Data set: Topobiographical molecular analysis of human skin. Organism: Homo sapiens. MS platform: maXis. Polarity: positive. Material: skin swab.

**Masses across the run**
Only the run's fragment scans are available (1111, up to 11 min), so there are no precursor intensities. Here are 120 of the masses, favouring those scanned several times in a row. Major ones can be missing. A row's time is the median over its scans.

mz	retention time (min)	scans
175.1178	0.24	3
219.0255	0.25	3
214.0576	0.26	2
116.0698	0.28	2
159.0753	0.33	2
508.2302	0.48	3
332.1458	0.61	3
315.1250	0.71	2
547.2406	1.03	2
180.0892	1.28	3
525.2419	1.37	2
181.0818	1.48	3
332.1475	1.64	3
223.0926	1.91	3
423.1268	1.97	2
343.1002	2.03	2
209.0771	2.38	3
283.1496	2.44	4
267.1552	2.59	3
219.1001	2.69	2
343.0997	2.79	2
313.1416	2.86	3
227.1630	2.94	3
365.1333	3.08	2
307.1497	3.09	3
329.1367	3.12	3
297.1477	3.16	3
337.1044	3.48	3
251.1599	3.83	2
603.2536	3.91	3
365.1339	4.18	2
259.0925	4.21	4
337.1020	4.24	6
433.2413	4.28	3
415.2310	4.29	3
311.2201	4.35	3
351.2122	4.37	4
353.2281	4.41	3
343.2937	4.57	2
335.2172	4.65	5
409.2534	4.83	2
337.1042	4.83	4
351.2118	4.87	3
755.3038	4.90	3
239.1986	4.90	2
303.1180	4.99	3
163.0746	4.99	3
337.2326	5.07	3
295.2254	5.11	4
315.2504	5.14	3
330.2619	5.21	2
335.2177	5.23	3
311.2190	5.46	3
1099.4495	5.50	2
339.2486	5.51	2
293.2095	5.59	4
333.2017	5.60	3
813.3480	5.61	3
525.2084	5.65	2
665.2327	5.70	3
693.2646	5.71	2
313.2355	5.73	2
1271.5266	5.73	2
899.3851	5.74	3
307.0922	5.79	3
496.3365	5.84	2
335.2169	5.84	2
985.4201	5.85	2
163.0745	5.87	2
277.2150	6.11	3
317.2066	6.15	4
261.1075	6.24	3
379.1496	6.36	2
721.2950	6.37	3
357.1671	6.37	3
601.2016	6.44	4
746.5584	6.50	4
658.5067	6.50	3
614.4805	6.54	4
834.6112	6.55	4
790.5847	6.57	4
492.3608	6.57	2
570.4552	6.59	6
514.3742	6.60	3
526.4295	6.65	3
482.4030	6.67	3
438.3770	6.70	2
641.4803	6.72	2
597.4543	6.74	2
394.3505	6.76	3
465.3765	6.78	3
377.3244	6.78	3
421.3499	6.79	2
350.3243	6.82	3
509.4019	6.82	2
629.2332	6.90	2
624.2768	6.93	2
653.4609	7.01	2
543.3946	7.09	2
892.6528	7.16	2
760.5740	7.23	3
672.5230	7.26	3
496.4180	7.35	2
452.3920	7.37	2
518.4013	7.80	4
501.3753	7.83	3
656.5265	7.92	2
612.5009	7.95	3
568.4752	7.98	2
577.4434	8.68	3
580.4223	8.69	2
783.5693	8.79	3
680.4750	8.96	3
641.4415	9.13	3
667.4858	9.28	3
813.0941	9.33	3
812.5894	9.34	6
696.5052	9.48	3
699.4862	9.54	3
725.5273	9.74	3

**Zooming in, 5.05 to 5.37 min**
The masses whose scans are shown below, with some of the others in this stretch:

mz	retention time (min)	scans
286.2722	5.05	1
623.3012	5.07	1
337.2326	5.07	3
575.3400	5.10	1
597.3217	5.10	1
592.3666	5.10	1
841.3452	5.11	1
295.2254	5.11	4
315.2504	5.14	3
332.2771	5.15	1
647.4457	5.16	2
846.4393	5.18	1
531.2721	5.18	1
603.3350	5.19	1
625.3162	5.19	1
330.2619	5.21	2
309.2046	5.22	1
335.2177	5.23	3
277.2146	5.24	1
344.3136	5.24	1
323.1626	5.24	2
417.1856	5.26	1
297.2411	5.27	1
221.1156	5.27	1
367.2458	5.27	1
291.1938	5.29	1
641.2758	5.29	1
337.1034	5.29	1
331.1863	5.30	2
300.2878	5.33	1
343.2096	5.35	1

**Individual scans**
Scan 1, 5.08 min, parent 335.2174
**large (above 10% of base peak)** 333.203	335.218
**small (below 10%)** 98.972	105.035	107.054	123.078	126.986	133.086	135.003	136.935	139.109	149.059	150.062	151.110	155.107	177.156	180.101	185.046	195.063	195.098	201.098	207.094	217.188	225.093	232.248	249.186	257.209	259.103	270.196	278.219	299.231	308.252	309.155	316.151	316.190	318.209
Best ion formula, uncertain: C18H32NaO4+. Another ion of the same compound would help confirm this.

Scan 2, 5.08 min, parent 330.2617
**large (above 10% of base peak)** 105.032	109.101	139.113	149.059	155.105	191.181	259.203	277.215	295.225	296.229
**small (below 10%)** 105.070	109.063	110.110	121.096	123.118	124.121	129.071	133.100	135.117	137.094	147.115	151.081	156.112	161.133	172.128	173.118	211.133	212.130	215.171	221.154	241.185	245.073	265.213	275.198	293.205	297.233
Best ion formula, uncertain: C18H36NO4+. This scan alone may not settle the call.
Peaks:
295.225 C18H31O3+ loss of H2O + NH3
277.215 C18H29O2+ loss of 2 H2O + NH3
265.213 C17H29O2+
259.203 C18H27O+
173.118 C9H17O3+
161.133 C12H17+
155.105 C9H15O2+
149.059 C9H9O2+
147.115 C11H15+
139.113 C9H15O+
137.094 C9H13O+
135.117 C10H15+
133.100 C10H13+
123.118 C9H15+
109.101 C8H13+
109.063 C7H9O+
105.070 C8H9+
105.032 C7H5O+

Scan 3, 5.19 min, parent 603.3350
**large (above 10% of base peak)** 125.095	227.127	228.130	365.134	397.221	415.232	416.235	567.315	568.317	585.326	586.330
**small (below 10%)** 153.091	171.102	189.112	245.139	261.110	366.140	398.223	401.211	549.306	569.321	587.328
Best ion formula, uncertain: C30H51O12+.
Peaks:
585.326 C30H49O11+ loss of H2O
567.315 C30H47O10+ loss of 2 H2O
549.306 C30H45O9+ loss of 3 H2O
415.232 C21H35O8+
401.211 C20H33O8+
397.221 C21H33O7+
261.110 C15H17O4+
245.139 C12H21O5+
227.127 C12H19O4+
189.112 C9H17O4+
171.102 C9H15O3+
153.091 C9H13O2+
125.095 C8H13O+

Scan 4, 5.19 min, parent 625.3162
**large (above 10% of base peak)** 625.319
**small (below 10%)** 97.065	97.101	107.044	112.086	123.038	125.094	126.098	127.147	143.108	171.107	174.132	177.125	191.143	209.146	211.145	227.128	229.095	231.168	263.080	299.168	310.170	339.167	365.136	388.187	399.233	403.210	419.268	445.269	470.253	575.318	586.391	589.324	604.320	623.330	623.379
Best ion formula, uncertain: C30H50NaO12+.
Peaks:
625.319 precursor
589.324 C29H49O12+ loss of CHNa
403.210 C21H32NaO6+
365.136 C13H26NaO10+
299.168 C12H27O8+
227.128 C12H19O4+
191.143 C13H19O+
143.108 C8H15O2+
127.147 C9H19+
97.101 C7H13+
97.065 C6H9O+

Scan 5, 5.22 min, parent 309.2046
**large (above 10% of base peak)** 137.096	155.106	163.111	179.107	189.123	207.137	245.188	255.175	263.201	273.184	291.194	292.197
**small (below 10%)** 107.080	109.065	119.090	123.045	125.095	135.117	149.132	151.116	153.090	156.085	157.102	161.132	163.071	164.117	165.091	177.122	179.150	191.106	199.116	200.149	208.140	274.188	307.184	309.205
Best ion formula, uncertain: C18H29O4+.
Peaks:
309.205 precursor
291.194 C18H27O3+ loss of H2O
273.184 C18H25O2+ loss of 2 H2O
263.201 C17H27O2+ loss of CH2O2
255.175 C18H23O+ loss of 3 H2O
245.188 C17H25O+ loss of CH2O2 + H2O
207.137 C13H19O2+
191.106 C12H15O2+
179.107 C11H15O2+
165.091 C10H13O2+
163.111 C11H15O+
161.132 C12H17+
155.106 C9H15O2+
153.090 C9H13O2+
149.132 C11H17+
137.096 C9H13O+
135.117 C10H15+
125.095 C8H13O+
109.065 C7H9O+

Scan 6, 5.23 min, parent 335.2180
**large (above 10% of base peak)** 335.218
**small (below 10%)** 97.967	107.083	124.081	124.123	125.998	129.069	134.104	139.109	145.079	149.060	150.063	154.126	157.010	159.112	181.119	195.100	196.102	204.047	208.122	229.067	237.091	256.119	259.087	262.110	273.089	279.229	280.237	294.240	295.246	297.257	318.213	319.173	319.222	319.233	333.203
Best ion formula, uncertain: C20H31O4+. This scan alone may not settle the call.

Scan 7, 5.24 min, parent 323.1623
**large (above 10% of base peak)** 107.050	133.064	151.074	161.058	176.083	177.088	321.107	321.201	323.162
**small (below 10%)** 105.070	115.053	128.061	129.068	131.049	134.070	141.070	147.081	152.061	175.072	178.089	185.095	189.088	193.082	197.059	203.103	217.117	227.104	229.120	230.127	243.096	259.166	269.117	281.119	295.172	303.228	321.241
Best ion formula, uncertain: C21H23O3+. This scan alone may not settle the call.

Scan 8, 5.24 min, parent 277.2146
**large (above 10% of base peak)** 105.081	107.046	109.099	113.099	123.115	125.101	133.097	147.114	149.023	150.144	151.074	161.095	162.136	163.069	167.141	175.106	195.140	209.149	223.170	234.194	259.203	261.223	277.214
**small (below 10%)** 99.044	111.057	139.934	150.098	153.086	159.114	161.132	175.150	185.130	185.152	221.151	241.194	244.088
Best ion formula, uncertain: C18H29O2+. Another ion of the same compound would help confirm this.

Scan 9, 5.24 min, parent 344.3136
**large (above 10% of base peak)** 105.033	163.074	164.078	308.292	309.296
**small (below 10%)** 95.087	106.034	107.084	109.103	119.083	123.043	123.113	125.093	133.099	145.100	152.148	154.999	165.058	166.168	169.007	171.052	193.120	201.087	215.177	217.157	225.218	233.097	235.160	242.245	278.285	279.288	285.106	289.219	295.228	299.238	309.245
Best ion formula, uncertain: C20H42NO3+. This scan alone may not settle the call.

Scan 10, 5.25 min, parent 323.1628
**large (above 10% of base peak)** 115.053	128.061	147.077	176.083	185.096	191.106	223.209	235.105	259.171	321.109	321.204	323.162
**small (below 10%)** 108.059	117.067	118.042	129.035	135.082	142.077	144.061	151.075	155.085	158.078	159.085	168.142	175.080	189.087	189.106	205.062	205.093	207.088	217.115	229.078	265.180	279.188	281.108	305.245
Best ion formula, uncertain: C21H23O3+. This scan alone may not settle the call.

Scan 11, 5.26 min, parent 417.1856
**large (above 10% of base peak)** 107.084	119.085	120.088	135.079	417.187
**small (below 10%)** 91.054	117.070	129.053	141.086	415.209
Best ion formula, uncertain: C21H30NaO7+.
Peaks:
417.187 precursor
141.086 C6H14NaO2+
119.085 C9H11+
117.070 C9H9+
91.054 C7H7+

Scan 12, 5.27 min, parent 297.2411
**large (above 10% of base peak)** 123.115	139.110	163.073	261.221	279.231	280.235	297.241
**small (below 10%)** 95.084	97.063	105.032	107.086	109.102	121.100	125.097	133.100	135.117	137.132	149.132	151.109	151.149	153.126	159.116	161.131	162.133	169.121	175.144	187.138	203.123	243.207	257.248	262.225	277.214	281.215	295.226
The ion is C18H33O3+.
Peaks:
297.241 precursor
279.231 C18H31O2+ loss of H2O
261.221 C18H29O+ loss of 2 H2O
243.207 C18H27+ loss of 3 H2O
169.121 C10H17O2+
161.131 C12H17+
159.116 C12H15+
153.126 C10H17O+
151.149 C11H19+
151.109 C10H15O+
149.132 C11H17+
139.110 C9H15O+
137.132 C10H17+
135.117 C10H15+
133.100 C10H13+
125.097 C8H13O+
123.115 C9H15+
121.100 C9H13+
109.102 C8H13+
107.086 C8H11+
105.032 C7H5O+
97.063 C6H9O+
95.084 C7H11+

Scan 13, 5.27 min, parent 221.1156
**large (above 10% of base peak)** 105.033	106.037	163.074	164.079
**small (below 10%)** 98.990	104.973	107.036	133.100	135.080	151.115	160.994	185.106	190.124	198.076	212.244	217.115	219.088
C13H17O3+; most likely C13H16O3 as [M+H]+. No structure assigned. Class: Benzene and substituted derivatives.
Peaks:
163.074 C10H11O2+ loss of C3H6O
135.080 C9H11O+ loss of C4H6O2
133.100 C10H13+ loss of C3H4O3
105.033 C7H5O+

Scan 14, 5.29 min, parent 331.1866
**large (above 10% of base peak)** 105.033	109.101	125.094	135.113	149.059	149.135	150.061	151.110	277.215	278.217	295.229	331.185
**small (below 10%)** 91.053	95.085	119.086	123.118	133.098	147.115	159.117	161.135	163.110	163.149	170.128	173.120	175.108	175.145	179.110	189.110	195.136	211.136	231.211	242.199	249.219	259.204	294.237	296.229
Best ion formula, uncertain: C20H27O4+. This scan alone may not settle the call.
Peaks:
331.185 precursor
259.204 C18H27O+ loss of C2O3
231.211 C17H27+ loss of C3O4
195.136 C12H19O2+
189.110 C9H17O4+
175.145 C13H19+
163.110 C11H15O+
159.117 C12H15+
151.110 C10H15O+
149.059 C9H9O2+
147.115 C11H15+
125.094 C8H13O+
119.086 C9H11+
109.101 C8H13+
105.033 C7H5O+
95.085 C7H11+
91.053 C7H7+

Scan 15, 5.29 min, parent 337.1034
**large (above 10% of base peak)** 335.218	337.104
Best ion formula, uncertain: C18H18NaO5+. Another ion of the same compound would help confirm this.

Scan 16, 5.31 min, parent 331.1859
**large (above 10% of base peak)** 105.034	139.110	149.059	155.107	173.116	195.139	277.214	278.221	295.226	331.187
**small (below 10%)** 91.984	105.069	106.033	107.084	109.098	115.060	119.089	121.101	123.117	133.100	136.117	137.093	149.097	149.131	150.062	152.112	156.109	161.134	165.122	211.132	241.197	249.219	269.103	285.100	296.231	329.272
Tentatively the lipid FA 18:4;O2 (C18H28O4, [M+Na]+). Another ion of the same compound would help confirm this.
Peaks:
331.187 precursor
195.139 C12H19O2+
173.116 C9H17O3+
155.107 C9H15O2+
149.059 C9H9O2+
137.093 C7H14NaO+
133.100 C10H13+
123.117 C9H15+
121.101 C9H13+
105.069 C8H9+
105.034 C7H5O+

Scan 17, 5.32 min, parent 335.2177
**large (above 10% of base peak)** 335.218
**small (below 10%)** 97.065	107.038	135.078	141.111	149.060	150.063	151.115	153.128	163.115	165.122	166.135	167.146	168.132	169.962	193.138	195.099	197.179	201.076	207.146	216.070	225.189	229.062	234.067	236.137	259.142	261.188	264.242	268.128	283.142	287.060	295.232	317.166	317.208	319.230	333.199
Best ion formula, uncertain: C20H31O4+. This scan alone may not settle the call.

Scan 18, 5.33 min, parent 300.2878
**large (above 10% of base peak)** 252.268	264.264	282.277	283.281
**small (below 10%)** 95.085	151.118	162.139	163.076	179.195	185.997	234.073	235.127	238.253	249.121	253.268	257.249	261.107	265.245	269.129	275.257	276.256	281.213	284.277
The ion is C18H38NO2+.
Peaks:
282.277 C18H36NO+ loss of H2O
264.264 C18H34N+ loss of 2 H2O
252.268 C17H34N+ loss of CH4O2
238.253 C16H32N+ loss of C2H6O2
95.085 C7H11+

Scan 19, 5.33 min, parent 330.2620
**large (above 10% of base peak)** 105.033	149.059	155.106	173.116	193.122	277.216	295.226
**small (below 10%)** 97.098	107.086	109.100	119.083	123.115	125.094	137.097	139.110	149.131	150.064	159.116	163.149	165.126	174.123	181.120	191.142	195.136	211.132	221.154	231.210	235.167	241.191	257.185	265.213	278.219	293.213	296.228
Best ion formula, uncertain: C18H36NO4+.
Peaks:
295.226 C18H31O3+ loss of H2O + NH3
277.216 C18H29O2+ loss of 2 H2O + NH3
265.213 C17H29O2+
241.191 C18H25+
235.167 C15H23O2+
231.210 C17H27+
181.120 C11H17O2+
173.116 C9H17O3+
165.126 C11H17O+
163.149 C12H19+
159.116 C12H15+
155.106 C9H15O2+
149.131 C11H17+
149.059 C9H9O2+
139.110 C9H15O+
125.094 C8H13O+
123.115 C9H15+
119.083 C9H11+
109.100 C8H13+
107.086 C8H11+
105.033 C7H5O+

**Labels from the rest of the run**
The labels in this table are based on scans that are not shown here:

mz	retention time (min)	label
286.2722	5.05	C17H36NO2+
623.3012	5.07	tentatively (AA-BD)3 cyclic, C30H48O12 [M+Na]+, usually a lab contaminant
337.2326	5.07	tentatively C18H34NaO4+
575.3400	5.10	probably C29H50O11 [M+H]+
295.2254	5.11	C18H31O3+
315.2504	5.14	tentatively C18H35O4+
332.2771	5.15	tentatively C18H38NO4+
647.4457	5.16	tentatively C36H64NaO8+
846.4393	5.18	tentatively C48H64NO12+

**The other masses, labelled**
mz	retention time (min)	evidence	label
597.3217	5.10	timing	probably [M+Na]+ of the molecule that gives 575.3400 (C29H50O11)
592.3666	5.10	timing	probably [M+NH4]+ of the molecule that gives 575.3400 (C29H50O11)
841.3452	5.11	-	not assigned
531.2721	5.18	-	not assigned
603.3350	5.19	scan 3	tentatively C30H51O12+
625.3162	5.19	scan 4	tentatively C30H50NaO12+
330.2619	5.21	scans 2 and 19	tentatively C18H36NO4+
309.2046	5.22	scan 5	tentatively C18H29O4+
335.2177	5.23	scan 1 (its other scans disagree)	tentatively C18H32NaO4+
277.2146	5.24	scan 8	tentatively C18H29O2+
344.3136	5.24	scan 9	tentatively C20H42NO3+
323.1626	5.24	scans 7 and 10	tentatively C21H23O3+
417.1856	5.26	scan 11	tentatively C21H30NaO7+
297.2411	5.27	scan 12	C18H33O3+
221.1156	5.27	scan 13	probably C13H16O3 [M+H]+
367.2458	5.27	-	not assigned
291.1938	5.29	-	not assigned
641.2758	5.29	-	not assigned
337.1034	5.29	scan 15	tentatively C18H18NaO5+
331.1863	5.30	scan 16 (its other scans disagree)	tentatively FA 18:4;O2, C18H28O4 [M+Na]+
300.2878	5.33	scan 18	C18H38NO2+
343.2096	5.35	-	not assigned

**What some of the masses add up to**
- At 5.10 min, 3 masses probably come from one molecule, C29H50O11: 575.3400 [M+H]+, 597.3217 [M+Na]+ and 592.3666 [M+NH4]+.